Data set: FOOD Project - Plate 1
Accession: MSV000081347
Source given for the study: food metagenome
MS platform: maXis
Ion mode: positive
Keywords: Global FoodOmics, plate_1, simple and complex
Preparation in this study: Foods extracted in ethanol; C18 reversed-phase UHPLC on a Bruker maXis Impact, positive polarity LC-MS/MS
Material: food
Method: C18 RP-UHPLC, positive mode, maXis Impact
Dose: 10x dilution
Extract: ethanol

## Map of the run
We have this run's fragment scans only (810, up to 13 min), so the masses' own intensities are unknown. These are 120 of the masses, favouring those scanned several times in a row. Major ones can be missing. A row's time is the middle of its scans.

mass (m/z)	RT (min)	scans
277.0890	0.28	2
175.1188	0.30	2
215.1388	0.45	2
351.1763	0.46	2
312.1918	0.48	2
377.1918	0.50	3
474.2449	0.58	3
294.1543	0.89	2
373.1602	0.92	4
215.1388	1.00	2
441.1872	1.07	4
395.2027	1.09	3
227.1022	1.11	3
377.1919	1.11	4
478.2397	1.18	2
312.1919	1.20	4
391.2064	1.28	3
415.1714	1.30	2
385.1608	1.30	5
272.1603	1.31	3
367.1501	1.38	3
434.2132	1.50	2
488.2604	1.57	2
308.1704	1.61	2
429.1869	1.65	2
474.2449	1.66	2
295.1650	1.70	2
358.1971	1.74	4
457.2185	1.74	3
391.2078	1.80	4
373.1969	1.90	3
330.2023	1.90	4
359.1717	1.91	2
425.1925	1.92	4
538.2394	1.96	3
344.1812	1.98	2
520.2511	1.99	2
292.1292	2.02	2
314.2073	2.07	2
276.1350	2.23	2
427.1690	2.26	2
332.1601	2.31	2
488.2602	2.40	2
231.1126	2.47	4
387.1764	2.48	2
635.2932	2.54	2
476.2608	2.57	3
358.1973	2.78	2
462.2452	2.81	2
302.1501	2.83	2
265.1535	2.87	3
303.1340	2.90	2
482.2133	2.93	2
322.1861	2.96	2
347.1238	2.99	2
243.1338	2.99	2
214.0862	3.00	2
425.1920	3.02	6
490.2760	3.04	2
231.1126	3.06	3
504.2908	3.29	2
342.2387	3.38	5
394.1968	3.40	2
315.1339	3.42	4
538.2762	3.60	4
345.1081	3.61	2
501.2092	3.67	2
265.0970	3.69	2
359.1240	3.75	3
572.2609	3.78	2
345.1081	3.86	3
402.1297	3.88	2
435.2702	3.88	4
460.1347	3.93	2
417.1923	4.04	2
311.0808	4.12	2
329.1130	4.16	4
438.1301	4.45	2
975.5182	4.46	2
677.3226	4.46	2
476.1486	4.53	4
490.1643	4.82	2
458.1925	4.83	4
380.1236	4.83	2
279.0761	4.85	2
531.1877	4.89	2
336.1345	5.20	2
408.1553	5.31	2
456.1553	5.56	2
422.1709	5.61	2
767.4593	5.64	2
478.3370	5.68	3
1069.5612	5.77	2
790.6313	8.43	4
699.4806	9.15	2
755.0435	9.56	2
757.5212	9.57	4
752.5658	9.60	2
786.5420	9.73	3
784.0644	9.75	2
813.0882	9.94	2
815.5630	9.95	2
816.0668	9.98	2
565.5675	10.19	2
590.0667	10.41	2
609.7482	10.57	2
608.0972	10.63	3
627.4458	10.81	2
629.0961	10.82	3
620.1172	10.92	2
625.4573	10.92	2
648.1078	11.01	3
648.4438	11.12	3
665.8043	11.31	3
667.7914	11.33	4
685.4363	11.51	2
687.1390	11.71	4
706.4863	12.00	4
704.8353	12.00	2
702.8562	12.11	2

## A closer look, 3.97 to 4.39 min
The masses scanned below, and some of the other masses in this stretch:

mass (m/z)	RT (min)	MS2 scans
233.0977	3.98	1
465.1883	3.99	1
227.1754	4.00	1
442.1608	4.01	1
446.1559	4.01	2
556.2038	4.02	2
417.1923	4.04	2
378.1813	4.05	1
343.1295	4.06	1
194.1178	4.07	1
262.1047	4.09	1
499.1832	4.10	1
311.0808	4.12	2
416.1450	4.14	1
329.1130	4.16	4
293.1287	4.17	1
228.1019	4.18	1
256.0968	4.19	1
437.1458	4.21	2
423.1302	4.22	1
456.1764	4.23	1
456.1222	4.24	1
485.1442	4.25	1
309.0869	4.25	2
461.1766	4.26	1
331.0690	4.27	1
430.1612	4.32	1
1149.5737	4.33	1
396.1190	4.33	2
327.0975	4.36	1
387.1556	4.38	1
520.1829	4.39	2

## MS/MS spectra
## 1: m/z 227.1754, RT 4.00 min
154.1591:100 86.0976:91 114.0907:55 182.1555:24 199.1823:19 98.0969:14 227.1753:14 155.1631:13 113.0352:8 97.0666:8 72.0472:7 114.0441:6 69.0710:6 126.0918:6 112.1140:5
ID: Tentative composition C12H23N2O2+. This spectrum alone may not be enough to confirm it.
Peak formulas, by exact mass:
  227.1753 = precursor
  154.1591 = C10H20N+ (C2H3NO2 lost)
  126.0918 = C7H12NO+
  114.0907 = C6H12NO+
  113.0352 = C4H5N2O2+
  98.0969 = C6H12N+

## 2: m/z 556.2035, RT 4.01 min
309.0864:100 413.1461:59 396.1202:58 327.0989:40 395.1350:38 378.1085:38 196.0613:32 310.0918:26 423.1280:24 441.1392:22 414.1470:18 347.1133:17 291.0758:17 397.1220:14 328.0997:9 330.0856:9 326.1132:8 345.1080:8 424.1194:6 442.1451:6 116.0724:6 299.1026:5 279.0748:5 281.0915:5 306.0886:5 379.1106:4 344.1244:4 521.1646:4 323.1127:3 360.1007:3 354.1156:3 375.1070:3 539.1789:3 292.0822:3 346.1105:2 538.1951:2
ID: Unknown.

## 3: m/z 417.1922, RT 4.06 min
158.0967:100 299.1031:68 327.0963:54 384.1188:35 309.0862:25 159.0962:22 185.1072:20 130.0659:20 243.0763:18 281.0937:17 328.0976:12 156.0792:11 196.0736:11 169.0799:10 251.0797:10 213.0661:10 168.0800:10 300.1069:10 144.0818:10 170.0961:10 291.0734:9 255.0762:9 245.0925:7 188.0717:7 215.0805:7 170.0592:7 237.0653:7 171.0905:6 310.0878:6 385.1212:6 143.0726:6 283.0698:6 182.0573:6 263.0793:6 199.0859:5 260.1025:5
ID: Low-mass fragments fit 170.0961 C12H12N+, 158.0967 C11H12N+.

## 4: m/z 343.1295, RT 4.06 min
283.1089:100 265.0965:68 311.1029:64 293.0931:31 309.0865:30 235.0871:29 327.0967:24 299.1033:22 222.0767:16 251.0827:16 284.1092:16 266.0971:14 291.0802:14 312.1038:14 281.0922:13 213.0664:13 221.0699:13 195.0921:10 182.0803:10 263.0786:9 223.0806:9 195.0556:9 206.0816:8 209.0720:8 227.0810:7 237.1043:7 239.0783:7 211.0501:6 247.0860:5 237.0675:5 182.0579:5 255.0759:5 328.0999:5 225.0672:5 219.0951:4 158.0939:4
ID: Likely formula C18H18N2O5 ([M+H]+, ion C18H19N2O5+).
Peak formulas, by exact mass:
  327.0967 = C17H15N2O5+ (CH4 lost)
  311.1029 = C17H15N2O4+ (CH4O lost)
  309.0865 = C17H13N2O4+
  299.1033 = C16H15N2O4+ (C2H4O lost)
  293.0931 = C17H13N2O3+
  281.0922 = C16H13N2O3+ (C2H6O2 lost)
  265.0965 = C16H13N2O2+ (C2H6O3 lost)
  255.0759 = C14H11N2O3+ (C4H8O2 lost)
  247.0860 = C16H11N2O+
  235.0871 = C15H11N2O+
  227.0810 = C13H11N2O2+
  222.0767 = C11H12NO4+
  213.0664 = C12H9N2O2+
  211.0501 = C12H7N2O2+
  209.0720 = C13H9N2O+
  206.0816 = C11H12NO3+
  195.0921 = C13H11N2+
  195.0556 = C12H7N2O+
  182.0803 = C9H12NO3+

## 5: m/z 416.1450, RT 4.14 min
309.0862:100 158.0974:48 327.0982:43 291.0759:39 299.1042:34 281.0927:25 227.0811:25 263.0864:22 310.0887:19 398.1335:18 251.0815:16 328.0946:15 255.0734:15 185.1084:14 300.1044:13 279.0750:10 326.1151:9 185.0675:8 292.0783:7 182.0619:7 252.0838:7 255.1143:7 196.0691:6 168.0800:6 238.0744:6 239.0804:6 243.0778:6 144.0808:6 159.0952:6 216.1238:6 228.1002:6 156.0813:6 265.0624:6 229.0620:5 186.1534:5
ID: Likely formula C20H21N3O7 ([M+H]+, ion C20H22N3O7+).
Peak formulas, by exact mass:
  398.1335 = C20H20N3O6+ (H2O lost)
  328.0946 = C18H16O6+•
  327.0982 = C17H15N2O5+ (C3H7NO2 lost)
  309.0862 = C17H13N2O4+
  291.0759 = C17H11N2O3+
  281.0927 = C16H13N2O3+
  255.0734 = C11H13NO6+•
  251.0815 = C15H11N2O2+
  227.0811 = C13H11N2O2+
  168.0800 = C12H10N+
  158.0974 = C11H12N+
  156.0813 = C11H10N+
  144.0808 = C10H10N+

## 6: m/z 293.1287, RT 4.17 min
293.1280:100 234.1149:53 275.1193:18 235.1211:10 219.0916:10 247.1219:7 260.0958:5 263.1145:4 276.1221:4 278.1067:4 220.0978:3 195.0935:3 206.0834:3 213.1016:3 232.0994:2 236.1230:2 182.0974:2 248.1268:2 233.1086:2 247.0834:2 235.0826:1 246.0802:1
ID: Likely formula C18H16N2O2 ([M+H]+, ion C18H17N2O2+).
Candidates for C18H16N2O2 [M+H]+, with the chance of each:
  CCc1c[n+]2c(cc1C(=O)[O-])-c1[nH]c3ccccc3c1CC2 (27%)
  CCc1c[n+]2c(cc1C(=O)CO)-c1[n-]c3ccccc3c1C2 (in silico) (3%)
  something else (70%)
Peak formulas, by exact mass:
  293.1280 = precursor
  234.1149 = C16H14N2+•
  219.0916 = C15H11N2+ (C3H6O2 lost)
  213.1016 = C13H13N2O+ (C5H4O lost)
  182.0974 = C13H12N+

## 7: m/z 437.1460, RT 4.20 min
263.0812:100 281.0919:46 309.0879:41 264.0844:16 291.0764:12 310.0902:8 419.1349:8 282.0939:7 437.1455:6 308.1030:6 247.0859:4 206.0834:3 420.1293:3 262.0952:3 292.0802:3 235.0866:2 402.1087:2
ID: Likely formula C22H20N4O6 ([M+H]+, ion C22H21N4O6+).
Candidates for C22H20N4O6 [M+H]+, with the chance of each:
  NC(=O)CCC(NC(=O)c1cc2c([nH]c3ccccc32)c(-c2ccc(CO)o2)n1)C(=O)O (in silico) (22%)
  something else (78%)
Peak formulas, by exact mass:
  437.1455 = precursor
  419.1349 = C22H19N4O5+ (H2O lost)
  309.0879 = C17H13N2O4+
  308.1030 = C17H14N3O3+
  291.0764 = C17H11N2O3+
  281.0919 = C16H13N2O3+
  263.0812 = C16H11N2O2+

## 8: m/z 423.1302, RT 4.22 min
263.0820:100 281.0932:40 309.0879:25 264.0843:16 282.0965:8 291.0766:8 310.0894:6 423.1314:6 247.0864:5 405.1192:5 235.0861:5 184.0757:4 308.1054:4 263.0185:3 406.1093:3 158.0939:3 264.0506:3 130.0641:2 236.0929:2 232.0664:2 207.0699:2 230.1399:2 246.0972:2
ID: Candidate ion formulas, none certain: C16H24N4NaO6S+, score 0.11.

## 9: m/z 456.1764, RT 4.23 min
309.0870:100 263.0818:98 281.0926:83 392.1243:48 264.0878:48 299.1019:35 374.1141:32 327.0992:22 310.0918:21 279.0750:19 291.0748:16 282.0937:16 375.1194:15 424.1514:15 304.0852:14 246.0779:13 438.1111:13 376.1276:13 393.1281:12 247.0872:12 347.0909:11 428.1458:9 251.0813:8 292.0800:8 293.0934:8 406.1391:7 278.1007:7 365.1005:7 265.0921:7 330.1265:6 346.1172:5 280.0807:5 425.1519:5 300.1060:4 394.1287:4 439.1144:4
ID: Tentative composition C23H26N3O7+.
Peak formulas, by exact mass:
  428.1458 = C21H22N3O7+ (C2H4 lost)
  424.1514 = C22H22N3O6+ (CH4O lost)
  406.1391 = C22H20N3O5+
  392.1243 = C21H18N3O5+
  376.1276 = C18H20N2O7+•
  374.1141 = C21H16N3O4+
  347.0909 = C21H15O5+
  309.0870 = C17H13N2O4+
  304.0852 = C18H12N2O3+•
  299.1019 = C16H15N2O4+
  291.0748 = C14H13NO6+•
  281.0926 = C16H13N2O3+
  263.0818 = C16H11N2O2+
  251.0813 = C15H11N2O2+
  247.0872 = C16H11N2O+
  246.0779 = C16H10N2O+•

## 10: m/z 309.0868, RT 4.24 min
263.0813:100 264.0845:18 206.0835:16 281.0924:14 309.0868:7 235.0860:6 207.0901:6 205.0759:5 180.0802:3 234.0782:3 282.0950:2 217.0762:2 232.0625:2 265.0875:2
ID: Ion formula C17H13N2O4+; adduct and structure open. Class: Harmala alkaloids.
Peak formulas, by exact mass:
  309.0868 = precursor
  281.0924 = C16H13N2O3+ (CO lost)
  263.0813 = C16H11N2O2+ (CH2O2 lost)
  235.0860 = C15H11N2O+ (C2H2O3 lost)
  206.0835 = C14H10N2+•
  205.0759 = C14H9N2+

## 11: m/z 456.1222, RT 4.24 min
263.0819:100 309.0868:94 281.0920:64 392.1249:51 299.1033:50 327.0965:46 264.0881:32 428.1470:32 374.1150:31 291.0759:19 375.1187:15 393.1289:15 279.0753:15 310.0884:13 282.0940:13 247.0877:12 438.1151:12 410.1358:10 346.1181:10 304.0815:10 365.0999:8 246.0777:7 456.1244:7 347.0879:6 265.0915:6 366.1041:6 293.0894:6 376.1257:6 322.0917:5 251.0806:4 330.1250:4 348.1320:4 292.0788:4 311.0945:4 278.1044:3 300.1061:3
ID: Tentative composition C22H22N3O6S+.
Peak formulas, by exact mass:
  456.1244 = precursor
  410.1358 = C21H20N3O6+ (CH2S lost)
  392.1249 = C21H18N3O5+ (CH4OS lost)
  374.1150 = C21H16N3O4+
  346.1181 = C20H16N3O3+
  330.1250 = C20H16N3O2+
  309.0868 = C17H13N2O4+
  304.0815 = C15H14NO6+
  299.1033 = C16H15N2O4+
  291.0759 = C17H11N2O3+
  281.0920 = C16H13N2O3+
  263.0819 = C16H11N2O2+

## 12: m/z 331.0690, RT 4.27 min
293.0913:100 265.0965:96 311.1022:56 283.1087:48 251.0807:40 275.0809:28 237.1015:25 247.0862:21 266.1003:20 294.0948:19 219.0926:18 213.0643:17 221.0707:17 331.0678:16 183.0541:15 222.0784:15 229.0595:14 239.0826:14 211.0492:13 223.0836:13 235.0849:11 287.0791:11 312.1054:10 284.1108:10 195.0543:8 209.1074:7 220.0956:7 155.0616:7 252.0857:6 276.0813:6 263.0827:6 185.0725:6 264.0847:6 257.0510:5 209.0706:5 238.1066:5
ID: Ion formula C17H12N2NaO4+; adduct and structure open. Another ion of the same compound would help confirm this. Much of the strong signal is not assigned to this ion.

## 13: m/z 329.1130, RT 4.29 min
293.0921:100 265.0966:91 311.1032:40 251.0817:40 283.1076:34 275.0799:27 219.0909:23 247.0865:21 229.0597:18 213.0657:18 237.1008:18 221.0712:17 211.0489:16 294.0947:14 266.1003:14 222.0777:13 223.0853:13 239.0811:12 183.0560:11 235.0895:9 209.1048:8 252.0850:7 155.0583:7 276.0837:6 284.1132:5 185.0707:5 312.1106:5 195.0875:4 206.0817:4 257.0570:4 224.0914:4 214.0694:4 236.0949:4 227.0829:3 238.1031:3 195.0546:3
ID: Likely formula C17H16N2O5 ([M+H]+, ion C17H17N2O5+). Class: Harmala alkaloids.
Candidates for C17H16N2O5 [M+H]+, with the chance of each:
  O=C(O)c1cc2c([nH]c3ccccc32)c(C(=O)CCC(O)CO)n1 (in silico) (17%)
  something else (83%)
Peak formulas, by exact mass:
  311.1032 = C17H15N2O4+ (H2O lost)
  293.0921 = C17H13N2O3+ (2 H2O lost)
  283.1076 = C16H15N2O3+ (CH2O2 lost)
  275.0799 = C14H13NO5+•
  265.0966 = C16H13N2O2+ (CH2O2 + H2O lost)
  251.0817 = C15H11N2O2+ (C2H6O3 lost)
  247.0865 = C16H11N2O+
  239.0811 = C14H11N2O2+ (C3H6O3 lost)
  221.0712 = C14H9N2O+
  219.0909 = C15H11N2+
  213.0657 = C12H9N2O2+
  185.0707 = C11H9N2O+
  183.0560 = C11H7N2O+

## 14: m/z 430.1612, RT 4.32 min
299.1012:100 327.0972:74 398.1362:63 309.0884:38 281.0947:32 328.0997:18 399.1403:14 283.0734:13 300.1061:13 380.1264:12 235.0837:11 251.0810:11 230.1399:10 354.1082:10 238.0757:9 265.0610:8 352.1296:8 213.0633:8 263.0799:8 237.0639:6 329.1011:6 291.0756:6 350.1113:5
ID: Tentative composition C21H24N3O7+.

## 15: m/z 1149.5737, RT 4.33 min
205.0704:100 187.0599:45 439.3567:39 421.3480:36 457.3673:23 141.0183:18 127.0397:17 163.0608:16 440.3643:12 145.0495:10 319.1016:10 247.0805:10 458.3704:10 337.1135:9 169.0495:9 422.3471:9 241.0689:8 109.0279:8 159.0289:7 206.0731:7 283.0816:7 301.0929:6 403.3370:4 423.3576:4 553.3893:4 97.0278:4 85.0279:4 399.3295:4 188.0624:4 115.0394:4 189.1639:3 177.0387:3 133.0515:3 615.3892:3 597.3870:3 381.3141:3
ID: [M+H]+ of C55H88O25; a weak lead is CC(=O)OC1C(OC2OC(C)C(O)C(O)C2O)C(C)(C)CC2C3=CCC4C5(C)CCC(OC6OC(C(=O)O)C(O)C(OC7OC(CO)C(O)C7O)C6OC6OC(CO)C(O)C(O)C6O)C(C)(C)C5CCC4(C)C3(C)CC(O)C21CO or something close to it.
Peak formulas, by exact mass:
  457.3673 = C30H49O3+
  440.3643 = C30H48O2+•
  439.3567 = C30H47O2+
  421.3480 = C30H45O+
  403.3370 = C30H43+
  337.1135 = C13H21O10+
  319.1016 = C13H19O9+
  301.0929 = C13H17O8+
  283.0816 = C13H15O7+
  247.0805 = C10H15O7+
  205.0704 = C8H13O6+
  187.0599 = C8H11O5+
  169.0495 = C8H9O4+
  163.0608 = C6H11O5+
  159.0289 = C6H7O5+
  145.0495 = C6H9O4+
  141.0183 = C6H5O4+
  127.0397 = C6H7O3+
  109.0279 = C6H5O2+
  97.0278 = C5H5O2+
  85.0279 = C4H5O2+

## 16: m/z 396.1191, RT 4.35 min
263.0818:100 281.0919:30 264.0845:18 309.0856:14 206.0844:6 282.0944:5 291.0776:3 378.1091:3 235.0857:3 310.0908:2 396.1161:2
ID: Likely formula C20H17N3O6 ([M+H]+, ion C20H18N3O6+).
Candidates for C20H17N3O6 [M+H]+, with the chance of each:
  O=C(NC(CO)C(=O)O)c1cc2c([nH]c3ccccc32)c(-c2ccc(CO)o2)n1 (in silico) (20%)
  something else (80%)
Peak formulas, by exact mass:
  396.1161 = precursor
  281.0919 = C16H13N2O3+
  263.0818 = C16H11N2O2+

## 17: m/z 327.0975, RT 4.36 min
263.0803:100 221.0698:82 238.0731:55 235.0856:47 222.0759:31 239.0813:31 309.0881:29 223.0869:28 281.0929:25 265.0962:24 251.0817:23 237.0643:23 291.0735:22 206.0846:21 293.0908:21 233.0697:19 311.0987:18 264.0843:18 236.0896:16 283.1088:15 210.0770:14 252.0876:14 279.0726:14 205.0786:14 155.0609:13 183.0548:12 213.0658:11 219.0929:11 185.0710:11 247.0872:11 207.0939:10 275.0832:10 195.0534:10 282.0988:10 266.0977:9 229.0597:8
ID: Likely formula C17H14N2O5 ([M+H]+, ion C17H15N2O5+).

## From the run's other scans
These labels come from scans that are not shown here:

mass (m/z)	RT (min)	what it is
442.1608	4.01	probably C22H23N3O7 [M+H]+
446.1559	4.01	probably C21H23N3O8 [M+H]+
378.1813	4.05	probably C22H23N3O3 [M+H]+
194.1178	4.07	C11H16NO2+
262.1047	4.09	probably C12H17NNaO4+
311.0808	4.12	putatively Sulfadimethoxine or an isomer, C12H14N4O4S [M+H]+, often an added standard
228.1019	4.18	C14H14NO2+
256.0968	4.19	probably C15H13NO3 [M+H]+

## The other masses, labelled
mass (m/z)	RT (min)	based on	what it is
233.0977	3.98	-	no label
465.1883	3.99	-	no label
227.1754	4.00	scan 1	tentatively C12H23N2O2+
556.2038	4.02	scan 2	no label
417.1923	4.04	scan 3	no label
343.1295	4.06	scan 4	probably C18H18N2O5 [M+H]+
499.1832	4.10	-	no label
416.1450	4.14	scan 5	probably C20H21N3O7 [M+H]+
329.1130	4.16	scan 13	probably C17H16N2O5 [M+H]+
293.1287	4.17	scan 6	probably C18H16N2O2 [M+H]+
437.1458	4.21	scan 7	probably C22H20N4O6 [M+H]+
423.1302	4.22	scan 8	no label
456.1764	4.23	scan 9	tentatively C23H26N3O7+
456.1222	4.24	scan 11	tentatively C22H22N3O6S+
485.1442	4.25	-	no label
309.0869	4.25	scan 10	C17H13N2O4+
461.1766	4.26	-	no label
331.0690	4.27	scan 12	probably C17H12N2NaO4+ (the spectrum may be mixed)
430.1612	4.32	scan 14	tentatively C21H24N3O7+
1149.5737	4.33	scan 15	tentatively CC(=O)OC1C(OC2OC(C)C(O)C(O)C2O)C(C)(C)CC2C3=CCC4C5(C)CCC(OC6OC(C(=O)O)C(O)C(OC7OC(CO)C(O)C7O)C6OC6OC(CO)C(O)C(O)C6O)C(C)(C)C5CCC4(C)C3(C)CC(O)C21CO or an isomer, C55H88O25 [M+H]+
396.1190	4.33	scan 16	probably C20H17N3O6 [M+H]+
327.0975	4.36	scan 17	probably C17H14N2O5 [M+H]+
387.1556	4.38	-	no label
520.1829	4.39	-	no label